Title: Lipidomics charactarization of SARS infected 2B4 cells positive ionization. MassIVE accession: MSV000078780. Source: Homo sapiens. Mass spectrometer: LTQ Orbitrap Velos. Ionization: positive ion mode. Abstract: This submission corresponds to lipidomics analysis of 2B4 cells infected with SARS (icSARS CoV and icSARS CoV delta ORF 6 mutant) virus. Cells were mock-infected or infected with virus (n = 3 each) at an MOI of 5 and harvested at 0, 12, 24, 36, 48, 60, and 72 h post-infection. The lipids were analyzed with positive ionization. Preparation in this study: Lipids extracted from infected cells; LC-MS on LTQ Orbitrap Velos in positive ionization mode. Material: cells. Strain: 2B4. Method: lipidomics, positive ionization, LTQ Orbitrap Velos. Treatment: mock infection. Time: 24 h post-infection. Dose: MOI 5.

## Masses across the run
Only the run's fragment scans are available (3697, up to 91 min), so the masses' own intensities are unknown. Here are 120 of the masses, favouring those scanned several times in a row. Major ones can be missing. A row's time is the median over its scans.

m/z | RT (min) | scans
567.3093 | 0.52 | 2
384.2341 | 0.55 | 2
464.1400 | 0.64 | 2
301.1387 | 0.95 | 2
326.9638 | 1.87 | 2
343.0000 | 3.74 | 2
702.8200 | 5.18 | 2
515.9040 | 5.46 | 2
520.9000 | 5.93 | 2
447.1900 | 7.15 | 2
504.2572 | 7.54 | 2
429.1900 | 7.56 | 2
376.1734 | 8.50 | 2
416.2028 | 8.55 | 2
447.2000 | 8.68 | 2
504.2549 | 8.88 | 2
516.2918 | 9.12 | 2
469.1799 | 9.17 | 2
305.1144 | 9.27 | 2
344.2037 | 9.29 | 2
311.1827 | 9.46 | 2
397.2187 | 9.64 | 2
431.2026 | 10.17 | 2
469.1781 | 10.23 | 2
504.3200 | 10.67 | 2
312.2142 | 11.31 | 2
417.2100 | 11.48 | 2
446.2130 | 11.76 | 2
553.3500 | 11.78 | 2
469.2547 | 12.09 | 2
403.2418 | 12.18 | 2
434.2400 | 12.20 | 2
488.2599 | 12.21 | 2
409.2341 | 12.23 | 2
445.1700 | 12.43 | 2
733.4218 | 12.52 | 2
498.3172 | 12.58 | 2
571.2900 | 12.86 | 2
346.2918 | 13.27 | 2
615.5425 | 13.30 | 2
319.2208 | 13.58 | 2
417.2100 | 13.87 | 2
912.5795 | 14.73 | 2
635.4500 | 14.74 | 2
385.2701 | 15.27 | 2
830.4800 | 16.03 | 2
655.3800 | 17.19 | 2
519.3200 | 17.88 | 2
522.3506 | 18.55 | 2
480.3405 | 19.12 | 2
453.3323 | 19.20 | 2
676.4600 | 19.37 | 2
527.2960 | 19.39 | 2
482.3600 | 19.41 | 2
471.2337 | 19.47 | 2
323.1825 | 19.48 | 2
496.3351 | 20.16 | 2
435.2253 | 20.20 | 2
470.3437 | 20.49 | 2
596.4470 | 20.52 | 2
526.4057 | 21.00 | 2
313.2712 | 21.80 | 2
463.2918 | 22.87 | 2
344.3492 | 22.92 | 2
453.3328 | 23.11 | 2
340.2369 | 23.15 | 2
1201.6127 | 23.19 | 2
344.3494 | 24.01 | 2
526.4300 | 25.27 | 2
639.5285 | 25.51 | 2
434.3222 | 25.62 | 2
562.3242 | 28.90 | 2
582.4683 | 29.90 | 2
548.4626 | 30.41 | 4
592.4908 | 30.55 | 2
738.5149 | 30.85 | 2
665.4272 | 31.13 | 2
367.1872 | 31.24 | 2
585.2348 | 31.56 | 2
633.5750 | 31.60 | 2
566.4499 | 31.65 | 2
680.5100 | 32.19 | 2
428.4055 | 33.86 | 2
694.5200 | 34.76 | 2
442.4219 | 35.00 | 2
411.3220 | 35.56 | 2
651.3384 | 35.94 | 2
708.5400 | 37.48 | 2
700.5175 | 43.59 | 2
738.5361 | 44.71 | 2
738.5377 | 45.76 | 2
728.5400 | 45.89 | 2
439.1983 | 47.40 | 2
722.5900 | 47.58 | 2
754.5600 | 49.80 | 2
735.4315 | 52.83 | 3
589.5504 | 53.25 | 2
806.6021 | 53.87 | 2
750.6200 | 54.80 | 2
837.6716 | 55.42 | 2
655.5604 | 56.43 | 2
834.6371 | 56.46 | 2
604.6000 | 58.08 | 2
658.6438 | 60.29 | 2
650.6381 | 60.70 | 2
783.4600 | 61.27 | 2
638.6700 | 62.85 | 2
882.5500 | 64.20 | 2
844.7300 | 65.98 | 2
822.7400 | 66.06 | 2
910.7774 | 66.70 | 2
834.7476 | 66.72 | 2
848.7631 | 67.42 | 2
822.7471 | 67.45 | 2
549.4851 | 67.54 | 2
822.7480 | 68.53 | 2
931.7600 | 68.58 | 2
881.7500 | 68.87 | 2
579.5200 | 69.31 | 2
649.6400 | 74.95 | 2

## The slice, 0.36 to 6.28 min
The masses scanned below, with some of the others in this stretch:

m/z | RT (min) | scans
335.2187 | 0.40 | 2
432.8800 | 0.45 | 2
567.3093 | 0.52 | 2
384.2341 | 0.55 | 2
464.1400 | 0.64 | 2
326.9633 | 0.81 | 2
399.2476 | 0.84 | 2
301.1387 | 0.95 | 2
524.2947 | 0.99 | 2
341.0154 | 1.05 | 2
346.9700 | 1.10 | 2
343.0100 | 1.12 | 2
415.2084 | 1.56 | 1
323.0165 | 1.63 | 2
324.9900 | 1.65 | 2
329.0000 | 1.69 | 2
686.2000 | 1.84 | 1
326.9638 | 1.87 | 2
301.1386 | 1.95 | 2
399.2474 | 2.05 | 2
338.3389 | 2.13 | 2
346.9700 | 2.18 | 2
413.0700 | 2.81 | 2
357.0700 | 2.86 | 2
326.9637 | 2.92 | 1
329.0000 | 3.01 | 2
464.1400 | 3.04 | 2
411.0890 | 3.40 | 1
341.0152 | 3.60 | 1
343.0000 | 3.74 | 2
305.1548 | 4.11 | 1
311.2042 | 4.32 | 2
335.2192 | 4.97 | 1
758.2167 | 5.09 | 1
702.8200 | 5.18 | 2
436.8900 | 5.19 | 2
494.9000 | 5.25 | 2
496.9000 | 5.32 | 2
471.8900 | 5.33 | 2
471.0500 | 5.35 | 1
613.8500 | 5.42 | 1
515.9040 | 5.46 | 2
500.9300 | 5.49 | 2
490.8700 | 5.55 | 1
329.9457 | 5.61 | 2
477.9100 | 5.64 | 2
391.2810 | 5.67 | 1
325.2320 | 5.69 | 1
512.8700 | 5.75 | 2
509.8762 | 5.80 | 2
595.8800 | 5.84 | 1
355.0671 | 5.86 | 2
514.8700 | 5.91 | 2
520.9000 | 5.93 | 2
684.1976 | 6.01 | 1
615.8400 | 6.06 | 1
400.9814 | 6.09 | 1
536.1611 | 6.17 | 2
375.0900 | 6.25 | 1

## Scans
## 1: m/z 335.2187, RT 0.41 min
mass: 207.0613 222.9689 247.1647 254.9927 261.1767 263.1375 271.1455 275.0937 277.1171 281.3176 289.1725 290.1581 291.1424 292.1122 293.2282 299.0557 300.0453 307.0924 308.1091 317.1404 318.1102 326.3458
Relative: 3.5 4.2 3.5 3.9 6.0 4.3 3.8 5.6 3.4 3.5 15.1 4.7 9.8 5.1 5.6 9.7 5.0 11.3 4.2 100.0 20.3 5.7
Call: Tentative composition C20H31O4+. Some main peaks are unassigned, so the spectrum may be mixed.

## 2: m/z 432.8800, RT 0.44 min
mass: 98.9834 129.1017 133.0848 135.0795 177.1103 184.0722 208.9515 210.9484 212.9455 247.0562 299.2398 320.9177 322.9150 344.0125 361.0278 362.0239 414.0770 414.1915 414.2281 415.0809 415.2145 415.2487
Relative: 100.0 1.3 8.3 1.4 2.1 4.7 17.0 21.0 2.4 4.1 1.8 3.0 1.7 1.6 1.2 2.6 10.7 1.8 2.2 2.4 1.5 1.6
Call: Likely inorganic or metal-containing ion.

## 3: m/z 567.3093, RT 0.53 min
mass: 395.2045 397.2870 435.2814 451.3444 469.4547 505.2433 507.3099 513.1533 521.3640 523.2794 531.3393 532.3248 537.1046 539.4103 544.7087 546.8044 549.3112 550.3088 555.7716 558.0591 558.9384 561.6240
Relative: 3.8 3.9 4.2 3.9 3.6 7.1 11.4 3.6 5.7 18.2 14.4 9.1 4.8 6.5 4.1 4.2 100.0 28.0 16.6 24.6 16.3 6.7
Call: Tentative composition C28H48NaO10+. Some main peaks are unassigned, so the spectrum may be mixed.

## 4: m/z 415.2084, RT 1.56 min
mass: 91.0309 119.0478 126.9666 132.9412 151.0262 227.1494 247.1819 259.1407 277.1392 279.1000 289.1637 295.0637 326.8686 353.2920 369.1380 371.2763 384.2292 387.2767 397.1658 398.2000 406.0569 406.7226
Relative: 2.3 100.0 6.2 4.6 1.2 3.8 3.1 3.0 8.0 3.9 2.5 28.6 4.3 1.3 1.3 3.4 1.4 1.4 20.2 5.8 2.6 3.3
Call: Tentative composition C24H31O6+.
Structure candidates for C24H30O6 [M+H]+, most likely first:
- 19% Cc1cccc(C(=O)OOC(C)(C)CCC(C)(C)OOC(=O)c2cccc(C)c2)c1
- 81% not listed
Assigned peaks:
- 119.0478 = C8H7O+

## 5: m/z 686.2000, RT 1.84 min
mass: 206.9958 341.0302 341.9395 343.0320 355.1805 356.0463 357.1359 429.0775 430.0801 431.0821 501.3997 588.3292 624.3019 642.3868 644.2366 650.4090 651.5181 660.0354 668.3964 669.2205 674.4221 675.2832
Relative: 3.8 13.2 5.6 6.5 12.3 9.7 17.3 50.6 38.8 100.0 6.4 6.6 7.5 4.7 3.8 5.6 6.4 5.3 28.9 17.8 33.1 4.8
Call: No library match. Tentative formulas, best first: C31H37NNaO15+ 0.21.

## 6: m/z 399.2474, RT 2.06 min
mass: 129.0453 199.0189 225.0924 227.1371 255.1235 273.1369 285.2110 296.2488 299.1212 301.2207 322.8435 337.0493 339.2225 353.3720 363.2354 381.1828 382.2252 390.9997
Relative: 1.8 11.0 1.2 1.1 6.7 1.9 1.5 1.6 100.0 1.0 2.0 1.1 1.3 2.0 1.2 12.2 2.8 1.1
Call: Ion formula C18H40O7P+; adduct and structure open. A better scan would help confirm this. Some main peaks are unassigned, so the spectrum may be mixed.

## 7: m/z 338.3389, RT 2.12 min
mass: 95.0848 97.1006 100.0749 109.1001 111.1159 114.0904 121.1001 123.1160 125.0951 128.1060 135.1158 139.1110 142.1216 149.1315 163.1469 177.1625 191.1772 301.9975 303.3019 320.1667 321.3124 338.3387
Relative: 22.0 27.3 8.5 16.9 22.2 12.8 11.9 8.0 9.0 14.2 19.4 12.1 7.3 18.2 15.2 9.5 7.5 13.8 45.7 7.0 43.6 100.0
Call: Likely formula C22H43NO ([M+H]+, ion C22H44NO+).
Assigned peaks:
- 95.0848 = C7H11+
- 97.1006 = C7H13+
- 100.0749 = C5H10NO+
- 109.1001 = C8H13+
- 111.1159 = C8H15+
- 114.0904 = C6H12NO+
- 121.1001 = C9H13+
- 123.1160 = C9H15+
- 125.0951 = C8H13O+
- 128.1060 = C7H14NO+
- 135.1158 = C10H15+
- 139.1110 = C9H15O+
- 142.1216 = C8H16NO+
- 149.1315 = C11H17+
- 163.1469 = C12H19+
- 177.1625 = C13H21+
- 303.3019 = C22H39+ loss of H2O + NH3
- 321.3124 = C22H41O+ loss of NH3
- 338.3387 = C22H44NO+ (precursor)

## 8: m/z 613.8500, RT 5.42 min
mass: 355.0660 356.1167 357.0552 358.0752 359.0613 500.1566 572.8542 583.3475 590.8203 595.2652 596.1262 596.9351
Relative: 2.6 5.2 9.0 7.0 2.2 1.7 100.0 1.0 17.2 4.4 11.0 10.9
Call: Likely inorganic or metal-containing ion. A better scan would help confirm this.

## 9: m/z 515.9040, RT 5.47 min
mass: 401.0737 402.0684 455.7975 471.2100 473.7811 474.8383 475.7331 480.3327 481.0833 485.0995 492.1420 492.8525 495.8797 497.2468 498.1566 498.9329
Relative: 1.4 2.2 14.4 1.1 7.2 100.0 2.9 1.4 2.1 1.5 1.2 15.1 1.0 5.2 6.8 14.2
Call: Likely inorganic or metal-containing ion. A better scan would help confirm this.

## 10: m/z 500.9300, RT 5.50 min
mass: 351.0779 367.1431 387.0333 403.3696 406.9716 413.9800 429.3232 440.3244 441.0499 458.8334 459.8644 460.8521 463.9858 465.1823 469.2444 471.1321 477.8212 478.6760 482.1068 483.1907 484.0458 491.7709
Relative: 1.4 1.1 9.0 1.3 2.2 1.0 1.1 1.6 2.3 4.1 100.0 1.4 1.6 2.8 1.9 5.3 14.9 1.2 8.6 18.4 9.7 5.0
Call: Likely inorganic or metal-containing ion. A better scan would help confirm this.

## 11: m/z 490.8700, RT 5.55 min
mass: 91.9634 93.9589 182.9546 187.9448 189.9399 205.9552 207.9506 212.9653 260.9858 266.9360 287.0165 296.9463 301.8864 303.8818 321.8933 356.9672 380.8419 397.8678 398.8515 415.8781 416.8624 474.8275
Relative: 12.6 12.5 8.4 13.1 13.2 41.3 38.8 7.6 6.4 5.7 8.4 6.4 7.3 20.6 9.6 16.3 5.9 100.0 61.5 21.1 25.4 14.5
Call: Likely inorganic or metal-containing ion.

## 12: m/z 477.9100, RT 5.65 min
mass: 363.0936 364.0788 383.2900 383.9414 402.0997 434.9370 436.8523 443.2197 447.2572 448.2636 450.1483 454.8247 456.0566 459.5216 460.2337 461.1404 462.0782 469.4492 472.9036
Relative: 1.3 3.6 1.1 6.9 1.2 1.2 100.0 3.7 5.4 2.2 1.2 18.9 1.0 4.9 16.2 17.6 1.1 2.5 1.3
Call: Likely inorganic or metal-containing ion. A better scan would help confirm this.

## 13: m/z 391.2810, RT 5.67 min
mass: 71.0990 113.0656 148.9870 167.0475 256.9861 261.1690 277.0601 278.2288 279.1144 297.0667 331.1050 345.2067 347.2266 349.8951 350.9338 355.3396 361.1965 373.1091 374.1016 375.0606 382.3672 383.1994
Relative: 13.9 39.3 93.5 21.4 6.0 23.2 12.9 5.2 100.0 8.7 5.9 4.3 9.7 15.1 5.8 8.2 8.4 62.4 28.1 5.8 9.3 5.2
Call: Tentative composition C24H39O4+. A better scan would help confirm this. Some main peaks are unassigned, so the spectrum may be mixed.

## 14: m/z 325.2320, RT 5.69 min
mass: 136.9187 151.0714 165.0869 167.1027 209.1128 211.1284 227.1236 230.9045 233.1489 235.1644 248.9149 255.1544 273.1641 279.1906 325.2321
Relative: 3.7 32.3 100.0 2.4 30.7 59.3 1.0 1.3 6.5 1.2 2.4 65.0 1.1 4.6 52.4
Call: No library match. Tentative formulas, best first: C17H34NaO4+ 0.21.

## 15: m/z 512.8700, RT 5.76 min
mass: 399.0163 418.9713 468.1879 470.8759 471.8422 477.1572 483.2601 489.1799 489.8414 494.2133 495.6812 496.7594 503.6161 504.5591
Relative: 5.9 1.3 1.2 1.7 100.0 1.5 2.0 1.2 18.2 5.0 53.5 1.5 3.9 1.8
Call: Likely inorganic or metal-containing ion. A better scan would help confirm this.

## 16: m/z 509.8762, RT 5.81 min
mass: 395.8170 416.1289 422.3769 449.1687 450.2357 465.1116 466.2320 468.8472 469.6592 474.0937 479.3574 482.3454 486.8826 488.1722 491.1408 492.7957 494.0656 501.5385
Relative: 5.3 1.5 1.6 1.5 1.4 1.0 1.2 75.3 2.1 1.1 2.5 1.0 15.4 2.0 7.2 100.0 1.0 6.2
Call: Likely inorganic or metal-containing ion. A better scan would help confirm this.

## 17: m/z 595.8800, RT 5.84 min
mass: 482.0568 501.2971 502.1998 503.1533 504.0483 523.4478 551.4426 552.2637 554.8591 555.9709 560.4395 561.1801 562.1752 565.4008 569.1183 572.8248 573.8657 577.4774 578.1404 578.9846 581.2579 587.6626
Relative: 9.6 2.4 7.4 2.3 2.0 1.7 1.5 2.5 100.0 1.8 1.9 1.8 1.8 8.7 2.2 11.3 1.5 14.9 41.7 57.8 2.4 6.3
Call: Likely inorganic or metal-containing ion. A better scan would help confirm this.

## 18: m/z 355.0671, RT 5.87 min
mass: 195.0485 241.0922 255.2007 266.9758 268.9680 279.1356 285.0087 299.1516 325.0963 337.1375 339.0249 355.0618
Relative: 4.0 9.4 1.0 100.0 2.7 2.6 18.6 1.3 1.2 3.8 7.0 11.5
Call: Likely siloxane background ion. A better scan would help confirm this.

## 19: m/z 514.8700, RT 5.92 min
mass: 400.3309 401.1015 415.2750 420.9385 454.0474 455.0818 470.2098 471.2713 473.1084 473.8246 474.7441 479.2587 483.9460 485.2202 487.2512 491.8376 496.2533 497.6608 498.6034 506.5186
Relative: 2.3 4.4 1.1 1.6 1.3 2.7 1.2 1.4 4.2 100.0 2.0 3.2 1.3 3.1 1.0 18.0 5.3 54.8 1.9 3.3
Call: Likely inorganic or metal-containing ion. A better scan would help confirm this.

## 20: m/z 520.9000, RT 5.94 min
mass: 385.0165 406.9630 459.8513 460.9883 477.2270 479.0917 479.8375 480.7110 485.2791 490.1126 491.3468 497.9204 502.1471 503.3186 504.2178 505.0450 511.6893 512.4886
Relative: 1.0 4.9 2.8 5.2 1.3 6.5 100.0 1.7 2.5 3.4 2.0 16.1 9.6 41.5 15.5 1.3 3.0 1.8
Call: Likely inorganic or metal-containing ion. A better scan would help confirm this.

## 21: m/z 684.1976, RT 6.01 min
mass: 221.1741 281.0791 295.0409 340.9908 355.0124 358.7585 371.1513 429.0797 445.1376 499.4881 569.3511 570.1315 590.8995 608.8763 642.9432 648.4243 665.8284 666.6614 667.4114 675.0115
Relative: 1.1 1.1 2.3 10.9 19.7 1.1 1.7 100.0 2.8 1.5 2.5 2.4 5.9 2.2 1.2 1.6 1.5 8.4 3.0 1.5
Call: Likely siloxane background ion. A better scan would help confirm this.

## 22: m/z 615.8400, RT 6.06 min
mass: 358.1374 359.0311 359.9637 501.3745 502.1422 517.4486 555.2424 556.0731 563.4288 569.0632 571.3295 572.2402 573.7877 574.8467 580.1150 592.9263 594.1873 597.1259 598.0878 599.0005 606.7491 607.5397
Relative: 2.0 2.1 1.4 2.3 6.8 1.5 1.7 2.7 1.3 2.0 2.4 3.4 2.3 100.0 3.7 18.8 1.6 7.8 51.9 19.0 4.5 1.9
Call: Likely inorganic or metal-containing ion. A better scan would help confirm this.

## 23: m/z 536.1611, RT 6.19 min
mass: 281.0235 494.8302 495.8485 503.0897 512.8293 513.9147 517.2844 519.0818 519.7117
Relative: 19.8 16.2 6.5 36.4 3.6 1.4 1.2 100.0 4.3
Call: Likely siloxane background ion. A better scan would help confirm this.

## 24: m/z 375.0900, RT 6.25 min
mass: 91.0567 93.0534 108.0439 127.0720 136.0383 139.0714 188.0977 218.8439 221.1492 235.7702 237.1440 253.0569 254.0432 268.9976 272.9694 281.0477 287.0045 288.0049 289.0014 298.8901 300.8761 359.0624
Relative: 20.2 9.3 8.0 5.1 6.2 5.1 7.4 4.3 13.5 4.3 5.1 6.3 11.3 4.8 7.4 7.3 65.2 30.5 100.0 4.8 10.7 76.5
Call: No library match. No confident formula. Fragments with one fitting formula: 108.0439 C6H6NO+, 93.0534 C3H9O3+.

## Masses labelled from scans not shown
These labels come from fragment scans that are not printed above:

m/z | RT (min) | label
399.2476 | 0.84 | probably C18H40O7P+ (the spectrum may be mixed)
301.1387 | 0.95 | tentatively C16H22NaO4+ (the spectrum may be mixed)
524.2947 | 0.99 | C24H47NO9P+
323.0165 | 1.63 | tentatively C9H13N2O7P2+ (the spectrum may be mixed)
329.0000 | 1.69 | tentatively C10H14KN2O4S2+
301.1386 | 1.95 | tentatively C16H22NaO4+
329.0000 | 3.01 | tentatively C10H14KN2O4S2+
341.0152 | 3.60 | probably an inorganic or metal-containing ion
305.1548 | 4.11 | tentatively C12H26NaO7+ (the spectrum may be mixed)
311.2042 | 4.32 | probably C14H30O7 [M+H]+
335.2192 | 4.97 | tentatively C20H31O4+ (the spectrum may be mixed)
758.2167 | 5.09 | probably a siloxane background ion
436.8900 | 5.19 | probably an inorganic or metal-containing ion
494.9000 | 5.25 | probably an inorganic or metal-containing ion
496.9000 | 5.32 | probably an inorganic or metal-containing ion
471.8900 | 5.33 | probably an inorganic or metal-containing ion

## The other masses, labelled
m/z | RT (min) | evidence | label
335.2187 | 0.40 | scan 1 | tentatively C20H31O4+ (the spectrum may be mixed)
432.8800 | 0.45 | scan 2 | probably an inorganic or metal-containing ion
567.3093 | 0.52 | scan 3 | tentatively C28H48NaO10+ (the spectrum may be mixed)
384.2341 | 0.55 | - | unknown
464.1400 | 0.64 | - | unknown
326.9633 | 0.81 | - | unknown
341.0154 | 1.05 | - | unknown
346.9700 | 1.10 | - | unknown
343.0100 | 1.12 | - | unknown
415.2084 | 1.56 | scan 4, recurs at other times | tentatively C24H31O6+ (perhaps background, or a peak's tail)
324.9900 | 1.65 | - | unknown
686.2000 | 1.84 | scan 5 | unknown
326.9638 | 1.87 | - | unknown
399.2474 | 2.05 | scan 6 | probably C18H40O7P+ (the spectrum may be mixed)
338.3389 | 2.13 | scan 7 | probably C22H43NO [M+H]+
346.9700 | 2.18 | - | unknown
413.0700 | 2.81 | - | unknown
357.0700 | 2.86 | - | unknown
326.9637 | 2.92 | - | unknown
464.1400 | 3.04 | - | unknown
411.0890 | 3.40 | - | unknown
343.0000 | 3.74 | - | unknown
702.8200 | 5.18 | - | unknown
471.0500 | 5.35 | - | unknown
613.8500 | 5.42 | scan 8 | probably an inorganic or metal-containing ion
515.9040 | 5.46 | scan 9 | probably an inorganic or metal-containing ion
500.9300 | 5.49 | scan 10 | probably an inorganic or metal-containing ion
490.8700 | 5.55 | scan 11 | probably an inorganic or metal-containing ion
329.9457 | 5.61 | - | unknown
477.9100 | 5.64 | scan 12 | probably an inorganic or metal-containing ion
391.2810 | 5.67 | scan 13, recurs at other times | tentatively C24H39O4+ (the spectrum may be mixed) (perhaps background, or a peak's tail)
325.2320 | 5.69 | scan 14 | unknown
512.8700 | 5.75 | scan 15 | probably an inorganic or metal-containing ion
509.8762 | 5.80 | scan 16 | probably an inorganic or metal-containing ion
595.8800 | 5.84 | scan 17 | probably an inorganic or metal-containing ion
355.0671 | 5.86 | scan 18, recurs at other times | probably a siloxane background ion (perhaps background, or a peak's tail)
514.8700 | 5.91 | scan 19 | probably an inorganic or metal-containing ion
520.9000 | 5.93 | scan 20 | probably an inorganic or metal-containing ion
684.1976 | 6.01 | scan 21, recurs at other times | probably a siloxane background ion (perhaps background, or a peak's tail)
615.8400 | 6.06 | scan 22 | probably an inorganic or metal-containing ion
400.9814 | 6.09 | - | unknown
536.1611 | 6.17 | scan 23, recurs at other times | probably a siloxane background ion (perhaps background, or a peak's tail)
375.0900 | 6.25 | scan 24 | unknown